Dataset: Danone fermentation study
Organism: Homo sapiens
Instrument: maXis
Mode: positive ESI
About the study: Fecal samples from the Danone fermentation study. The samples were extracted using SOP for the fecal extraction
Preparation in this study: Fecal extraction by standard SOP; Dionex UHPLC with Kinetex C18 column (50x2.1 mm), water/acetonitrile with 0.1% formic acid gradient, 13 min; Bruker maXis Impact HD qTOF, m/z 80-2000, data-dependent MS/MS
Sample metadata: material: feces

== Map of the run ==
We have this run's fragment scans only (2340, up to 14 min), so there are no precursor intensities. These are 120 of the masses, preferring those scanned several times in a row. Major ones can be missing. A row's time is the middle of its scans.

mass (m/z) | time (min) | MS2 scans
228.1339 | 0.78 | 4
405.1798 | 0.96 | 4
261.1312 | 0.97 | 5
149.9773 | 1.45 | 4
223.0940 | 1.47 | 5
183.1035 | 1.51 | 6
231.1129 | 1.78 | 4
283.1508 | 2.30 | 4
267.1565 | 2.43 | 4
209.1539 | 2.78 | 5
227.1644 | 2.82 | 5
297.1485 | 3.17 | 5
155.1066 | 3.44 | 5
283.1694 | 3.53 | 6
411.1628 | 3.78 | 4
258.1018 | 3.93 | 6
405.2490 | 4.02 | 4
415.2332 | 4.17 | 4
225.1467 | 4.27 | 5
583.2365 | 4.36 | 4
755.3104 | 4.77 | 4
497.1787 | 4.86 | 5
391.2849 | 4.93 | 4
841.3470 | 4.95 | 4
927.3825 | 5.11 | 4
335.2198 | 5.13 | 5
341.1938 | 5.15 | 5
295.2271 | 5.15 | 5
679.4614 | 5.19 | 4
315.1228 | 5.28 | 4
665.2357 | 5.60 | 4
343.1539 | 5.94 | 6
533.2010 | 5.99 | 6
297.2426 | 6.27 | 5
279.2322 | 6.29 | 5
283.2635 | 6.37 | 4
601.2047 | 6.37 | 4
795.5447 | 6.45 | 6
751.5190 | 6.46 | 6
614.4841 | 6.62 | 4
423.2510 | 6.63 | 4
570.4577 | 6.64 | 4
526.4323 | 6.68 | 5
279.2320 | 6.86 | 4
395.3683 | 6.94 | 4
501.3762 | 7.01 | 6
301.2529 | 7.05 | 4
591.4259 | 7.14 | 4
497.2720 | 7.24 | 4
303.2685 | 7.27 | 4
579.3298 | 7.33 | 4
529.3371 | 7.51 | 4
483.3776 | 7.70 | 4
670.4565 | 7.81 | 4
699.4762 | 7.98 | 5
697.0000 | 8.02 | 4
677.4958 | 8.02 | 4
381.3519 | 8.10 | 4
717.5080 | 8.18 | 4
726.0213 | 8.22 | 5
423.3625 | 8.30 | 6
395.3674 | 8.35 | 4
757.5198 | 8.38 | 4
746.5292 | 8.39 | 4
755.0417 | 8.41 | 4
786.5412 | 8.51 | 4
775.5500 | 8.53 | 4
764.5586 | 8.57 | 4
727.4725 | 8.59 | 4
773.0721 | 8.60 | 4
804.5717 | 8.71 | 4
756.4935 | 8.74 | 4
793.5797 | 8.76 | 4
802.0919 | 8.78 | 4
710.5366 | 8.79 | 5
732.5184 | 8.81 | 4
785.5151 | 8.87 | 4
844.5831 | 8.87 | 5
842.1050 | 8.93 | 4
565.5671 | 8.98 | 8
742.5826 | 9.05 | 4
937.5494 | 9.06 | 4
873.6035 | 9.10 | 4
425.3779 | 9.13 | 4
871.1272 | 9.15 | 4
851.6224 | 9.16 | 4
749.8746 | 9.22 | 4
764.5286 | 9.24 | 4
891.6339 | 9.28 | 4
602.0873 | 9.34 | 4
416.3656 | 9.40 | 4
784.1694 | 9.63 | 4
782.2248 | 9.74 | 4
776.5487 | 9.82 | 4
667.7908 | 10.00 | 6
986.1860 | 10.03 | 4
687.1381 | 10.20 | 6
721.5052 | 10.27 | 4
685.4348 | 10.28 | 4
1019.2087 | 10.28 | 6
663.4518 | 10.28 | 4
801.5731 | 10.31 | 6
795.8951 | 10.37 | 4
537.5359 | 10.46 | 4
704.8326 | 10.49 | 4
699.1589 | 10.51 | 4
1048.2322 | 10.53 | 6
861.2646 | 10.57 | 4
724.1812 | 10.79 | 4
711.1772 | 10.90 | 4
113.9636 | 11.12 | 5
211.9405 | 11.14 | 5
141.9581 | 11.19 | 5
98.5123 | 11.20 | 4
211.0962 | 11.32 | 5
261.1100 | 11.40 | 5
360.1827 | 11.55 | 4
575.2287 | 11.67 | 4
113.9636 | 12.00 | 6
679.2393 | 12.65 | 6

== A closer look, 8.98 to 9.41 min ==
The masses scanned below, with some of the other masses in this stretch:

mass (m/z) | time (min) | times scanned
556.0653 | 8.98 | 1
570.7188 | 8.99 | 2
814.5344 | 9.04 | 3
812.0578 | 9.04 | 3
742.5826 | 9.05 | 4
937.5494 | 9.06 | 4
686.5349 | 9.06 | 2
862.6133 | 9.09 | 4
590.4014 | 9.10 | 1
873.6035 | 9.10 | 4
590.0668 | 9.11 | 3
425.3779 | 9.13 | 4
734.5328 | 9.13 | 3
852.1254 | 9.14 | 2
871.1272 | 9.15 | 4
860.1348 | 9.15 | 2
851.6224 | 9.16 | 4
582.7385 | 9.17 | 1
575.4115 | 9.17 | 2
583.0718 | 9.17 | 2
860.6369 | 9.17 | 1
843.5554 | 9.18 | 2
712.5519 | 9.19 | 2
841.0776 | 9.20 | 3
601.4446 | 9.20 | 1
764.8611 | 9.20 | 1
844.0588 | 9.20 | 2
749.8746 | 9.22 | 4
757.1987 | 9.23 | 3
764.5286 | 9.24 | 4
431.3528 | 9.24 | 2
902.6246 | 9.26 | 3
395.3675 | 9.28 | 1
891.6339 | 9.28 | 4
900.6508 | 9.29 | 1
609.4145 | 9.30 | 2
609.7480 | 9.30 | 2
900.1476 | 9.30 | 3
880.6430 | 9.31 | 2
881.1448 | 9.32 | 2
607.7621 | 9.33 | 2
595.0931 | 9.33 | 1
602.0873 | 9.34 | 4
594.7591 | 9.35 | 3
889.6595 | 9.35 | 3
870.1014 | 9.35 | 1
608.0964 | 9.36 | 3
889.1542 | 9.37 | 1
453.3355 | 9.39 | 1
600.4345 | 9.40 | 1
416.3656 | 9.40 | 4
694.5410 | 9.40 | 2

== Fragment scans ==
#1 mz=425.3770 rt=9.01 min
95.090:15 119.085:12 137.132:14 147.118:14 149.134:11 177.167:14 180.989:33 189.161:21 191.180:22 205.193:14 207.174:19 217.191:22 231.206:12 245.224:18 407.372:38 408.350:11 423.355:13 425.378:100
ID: Composition C30H49O+; not identified further.

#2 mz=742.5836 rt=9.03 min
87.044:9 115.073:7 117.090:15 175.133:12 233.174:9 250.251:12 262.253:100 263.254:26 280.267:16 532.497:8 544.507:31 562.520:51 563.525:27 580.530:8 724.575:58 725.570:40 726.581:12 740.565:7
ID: Likely formula C42H79NO9 ([M+H]+, ion C42H80NO9+). (p = 0.98) Class: Sphingolipids.

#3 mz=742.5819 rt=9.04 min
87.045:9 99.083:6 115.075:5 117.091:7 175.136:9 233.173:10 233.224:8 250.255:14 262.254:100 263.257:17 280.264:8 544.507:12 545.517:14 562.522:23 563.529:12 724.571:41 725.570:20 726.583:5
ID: Likely formula C42H79NO9 ([M+H]+, ion C42H80NO9+). (p = 0.96) Class: Sphingolipids.

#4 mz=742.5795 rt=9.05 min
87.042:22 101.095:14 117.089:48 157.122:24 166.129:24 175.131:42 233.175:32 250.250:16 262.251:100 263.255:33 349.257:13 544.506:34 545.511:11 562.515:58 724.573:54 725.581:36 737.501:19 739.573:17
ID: Neutral losses: C6H12O6 to 562.515. Composition C42H80NO9+; not identified further. A better scan would help confirm this.

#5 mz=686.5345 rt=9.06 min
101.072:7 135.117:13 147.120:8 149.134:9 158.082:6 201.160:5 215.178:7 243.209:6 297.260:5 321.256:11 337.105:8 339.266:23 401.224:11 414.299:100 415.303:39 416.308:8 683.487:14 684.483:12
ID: Likely formula C42H71NO6 ([M+H]+, ion C42H72NO6+). (p = 0.83). Class: Steroids and steroid derivatives.
Chance of each structure for C42H71NO6 [M+H]+: CCCCCCC=CCCCCCCCC(=O)OC1CCC2(C)C(CCC3C2CC(O)C2(C)C(C(C)CCC(=O)NCC(=O)O)CCC32)C1, p=0.21; other, p=0.79

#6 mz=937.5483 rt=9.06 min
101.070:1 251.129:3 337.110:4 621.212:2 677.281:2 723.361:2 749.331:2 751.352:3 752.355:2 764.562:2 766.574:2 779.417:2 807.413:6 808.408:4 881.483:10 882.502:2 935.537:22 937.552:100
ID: Neutral losses: C4H8 to 881.483. By mass alone: 101.070 C4H9N2O+.

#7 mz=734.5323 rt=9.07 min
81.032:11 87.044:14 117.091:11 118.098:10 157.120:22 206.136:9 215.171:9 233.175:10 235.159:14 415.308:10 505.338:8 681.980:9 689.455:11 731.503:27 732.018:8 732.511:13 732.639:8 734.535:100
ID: Best ion formula, uncertain: C44H73NNaO6+. This ion alone may not settle the call.

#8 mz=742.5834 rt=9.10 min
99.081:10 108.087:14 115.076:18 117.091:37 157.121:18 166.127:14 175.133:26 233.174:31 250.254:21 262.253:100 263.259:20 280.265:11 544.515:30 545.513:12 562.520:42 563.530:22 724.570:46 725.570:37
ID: Likely formula C42H79NO9 ([M+H]+, ion C42H80NO9+). (p = 0.95) Class: Sphingolipids.

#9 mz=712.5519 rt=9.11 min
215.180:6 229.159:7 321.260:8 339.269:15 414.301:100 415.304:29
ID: Likely formula C44H73NO6 ([M+H]+, ion C44H74NO6+). (p = 0.93). Class: Steroids and steroid derivatives.
Chance of each structure for C44H73NO6 [M+H]+: CCCCCC=CCC=CCCCCCCCC(=O)OC1CCC2(C)C(CCC3C2CC(O)C2(C)C(C(C)CCC(=O)NCC(=O)O)CCC32)C1, p=0.58; other, p=0.42

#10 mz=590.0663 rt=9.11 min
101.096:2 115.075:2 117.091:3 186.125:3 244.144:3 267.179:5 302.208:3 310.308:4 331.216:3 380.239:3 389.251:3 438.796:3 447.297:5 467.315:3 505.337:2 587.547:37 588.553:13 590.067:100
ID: Likely inorganic or metal-containing ion. A better scan would help confirm this. (p = 0.78)

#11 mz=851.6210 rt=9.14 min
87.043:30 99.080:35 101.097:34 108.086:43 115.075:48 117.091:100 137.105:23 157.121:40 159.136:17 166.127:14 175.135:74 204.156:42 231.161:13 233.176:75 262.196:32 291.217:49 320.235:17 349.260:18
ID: By mass alone: 117.091 C6H13O2+, 101.097 C6H13O+.

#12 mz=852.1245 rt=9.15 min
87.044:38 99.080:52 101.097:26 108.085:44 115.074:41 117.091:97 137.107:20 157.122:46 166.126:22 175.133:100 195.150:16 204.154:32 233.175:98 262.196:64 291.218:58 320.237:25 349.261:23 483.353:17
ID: By mass alone: 137.107 C8H13N2+, 117.091 C6H13O2+, 87.044 C4H7O2+.

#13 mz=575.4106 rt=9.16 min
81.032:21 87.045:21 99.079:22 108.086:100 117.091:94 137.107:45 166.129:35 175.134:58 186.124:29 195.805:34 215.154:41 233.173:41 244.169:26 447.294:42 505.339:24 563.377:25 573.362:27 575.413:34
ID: By mass alone: 137.107 C8H13N2+.

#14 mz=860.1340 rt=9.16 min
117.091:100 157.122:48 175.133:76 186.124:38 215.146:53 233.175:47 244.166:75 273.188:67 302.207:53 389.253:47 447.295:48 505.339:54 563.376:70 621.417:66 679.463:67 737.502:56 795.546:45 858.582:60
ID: No confident match or formula.

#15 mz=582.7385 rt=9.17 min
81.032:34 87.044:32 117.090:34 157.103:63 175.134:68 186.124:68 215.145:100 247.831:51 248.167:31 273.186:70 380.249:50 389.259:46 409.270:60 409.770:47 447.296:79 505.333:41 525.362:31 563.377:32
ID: By mass alone: 87.044 C4H7O2+.

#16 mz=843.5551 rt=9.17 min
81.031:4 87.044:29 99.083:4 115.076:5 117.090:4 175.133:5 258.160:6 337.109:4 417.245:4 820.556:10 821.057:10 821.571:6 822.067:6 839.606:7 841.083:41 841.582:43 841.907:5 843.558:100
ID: By mass alone: 115.076 C6H11O2+, 87.044 C4H7O2+.

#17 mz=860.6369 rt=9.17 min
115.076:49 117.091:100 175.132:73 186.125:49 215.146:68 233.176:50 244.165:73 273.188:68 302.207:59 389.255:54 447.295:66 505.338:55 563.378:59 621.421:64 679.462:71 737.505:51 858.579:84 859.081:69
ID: By mass alone: 115.076 C6H11O2+.

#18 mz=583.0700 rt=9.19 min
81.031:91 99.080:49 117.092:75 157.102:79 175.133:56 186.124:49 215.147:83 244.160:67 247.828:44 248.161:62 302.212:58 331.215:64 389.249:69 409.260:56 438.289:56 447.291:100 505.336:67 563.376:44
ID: By mass alone: 157.102 C12H13+, 117.092 C6H13O2+.

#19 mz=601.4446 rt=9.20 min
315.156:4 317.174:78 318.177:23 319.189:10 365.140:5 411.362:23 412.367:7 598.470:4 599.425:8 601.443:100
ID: Best ion formula, uncertain: C37H61O6+. A better scan would help confirm this. (p = 0.78)

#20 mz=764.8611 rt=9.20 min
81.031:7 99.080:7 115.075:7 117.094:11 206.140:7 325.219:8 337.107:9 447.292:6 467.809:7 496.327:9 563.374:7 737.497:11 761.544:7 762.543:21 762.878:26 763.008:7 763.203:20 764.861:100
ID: No confident match or formula.

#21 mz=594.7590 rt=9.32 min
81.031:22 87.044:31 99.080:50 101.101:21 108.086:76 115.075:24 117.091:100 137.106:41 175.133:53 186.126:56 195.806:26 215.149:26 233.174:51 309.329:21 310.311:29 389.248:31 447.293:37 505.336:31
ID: By mass alone: 87.044 C4H7O2+.

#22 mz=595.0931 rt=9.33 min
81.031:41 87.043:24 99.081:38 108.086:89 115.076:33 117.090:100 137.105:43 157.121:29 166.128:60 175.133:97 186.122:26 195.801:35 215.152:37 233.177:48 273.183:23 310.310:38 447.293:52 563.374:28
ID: By mass alone: 115.076 C6H11O2+, 99.081 C6H11O+, 87.043 C4H7O2+.

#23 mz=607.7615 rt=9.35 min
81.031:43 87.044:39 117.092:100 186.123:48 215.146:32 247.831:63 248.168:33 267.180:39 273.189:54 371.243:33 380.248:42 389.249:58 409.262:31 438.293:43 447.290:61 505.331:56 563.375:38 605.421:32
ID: By mass alone: 117.092 C6H13O2+, 87.044 C4H7O2+.

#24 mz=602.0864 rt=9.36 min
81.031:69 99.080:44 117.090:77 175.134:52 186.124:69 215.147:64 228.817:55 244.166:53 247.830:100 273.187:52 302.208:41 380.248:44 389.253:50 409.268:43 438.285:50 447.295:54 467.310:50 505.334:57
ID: Unknown.

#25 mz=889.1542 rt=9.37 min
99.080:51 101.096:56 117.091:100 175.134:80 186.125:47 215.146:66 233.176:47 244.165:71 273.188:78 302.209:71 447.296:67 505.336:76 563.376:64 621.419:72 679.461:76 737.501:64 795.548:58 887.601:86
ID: No confident match or formula.

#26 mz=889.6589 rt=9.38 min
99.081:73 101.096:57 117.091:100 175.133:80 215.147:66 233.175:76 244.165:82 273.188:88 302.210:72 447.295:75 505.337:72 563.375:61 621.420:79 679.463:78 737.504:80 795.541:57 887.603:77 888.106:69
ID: By mass alone: 99.081 C6H11O+.

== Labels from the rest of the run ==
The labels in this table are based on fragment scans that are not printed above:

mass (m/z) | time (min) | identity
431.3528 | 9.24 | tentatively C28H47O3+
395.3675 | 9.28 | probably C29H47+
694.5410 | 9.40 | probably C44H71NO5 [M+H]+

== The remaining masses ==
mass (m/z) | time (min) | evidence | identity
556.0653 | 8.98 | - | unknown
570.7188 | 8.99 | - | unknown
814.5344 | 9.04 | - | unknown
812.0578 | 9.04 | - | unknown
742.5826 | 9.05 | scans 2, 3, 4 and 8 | probably C42H79NO9 [M+H]+
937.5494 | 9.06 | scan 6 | unknown
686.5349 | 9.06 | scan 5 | probably C42H71NO6 [M+H]+
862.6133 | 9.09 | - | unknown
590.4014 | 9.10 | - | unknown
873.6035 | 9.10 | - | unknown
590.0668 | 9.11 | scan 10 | probably an inorganic or metal-containing ion
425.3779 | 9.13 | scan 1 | probably C30H49O+
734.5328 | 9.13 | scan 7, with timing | probably [M+Na]+ of the molecule that gives 712.5519 (C44H73NO6)
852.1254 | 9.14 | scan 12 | unknown
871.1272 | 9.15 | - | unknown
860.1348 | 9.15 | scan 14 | unknown
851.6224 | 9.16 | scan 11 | unknown
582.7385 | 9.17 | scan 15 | unknown
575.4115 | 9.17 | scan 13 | unknown
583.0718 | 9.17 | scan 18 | unknown
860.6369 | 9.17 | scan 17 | unknown
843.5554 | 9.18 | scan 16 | unknown
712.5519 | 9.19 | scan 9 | probably C44H73NO6 [M+H]+
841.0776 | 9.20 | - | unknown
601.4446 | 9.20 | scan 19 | tentatively C37H61O6+
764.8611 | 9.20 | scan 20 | unknown
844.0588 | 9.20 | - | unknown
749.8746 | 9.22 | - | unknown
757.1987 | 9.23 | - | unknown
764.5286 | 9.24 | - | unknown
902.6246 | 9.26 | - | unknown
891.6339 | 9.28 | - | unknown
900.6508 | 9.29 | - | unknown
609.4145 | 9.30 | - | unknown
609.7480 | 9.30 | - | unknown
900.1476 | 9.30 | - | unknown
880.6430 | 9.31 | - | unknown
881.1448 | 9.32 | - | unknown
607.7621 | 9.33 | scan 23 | unknown
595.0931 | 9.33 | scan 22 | unknown
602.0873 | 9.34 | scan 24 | unknown
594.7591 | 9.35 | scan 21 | unknown
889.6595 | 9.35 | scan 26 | unknown
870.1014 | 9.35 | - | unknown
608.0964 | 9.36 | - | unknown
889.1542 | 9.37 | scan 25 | unknown
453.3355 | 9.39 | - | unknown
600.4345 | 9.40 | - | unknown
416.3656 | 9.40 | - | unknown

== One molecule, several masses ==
- At 9.19 min, 2 masses probably come from one molecule, C44H73NO6: 712.5519 [M+H]+ and 734.5328 [M+Na]+.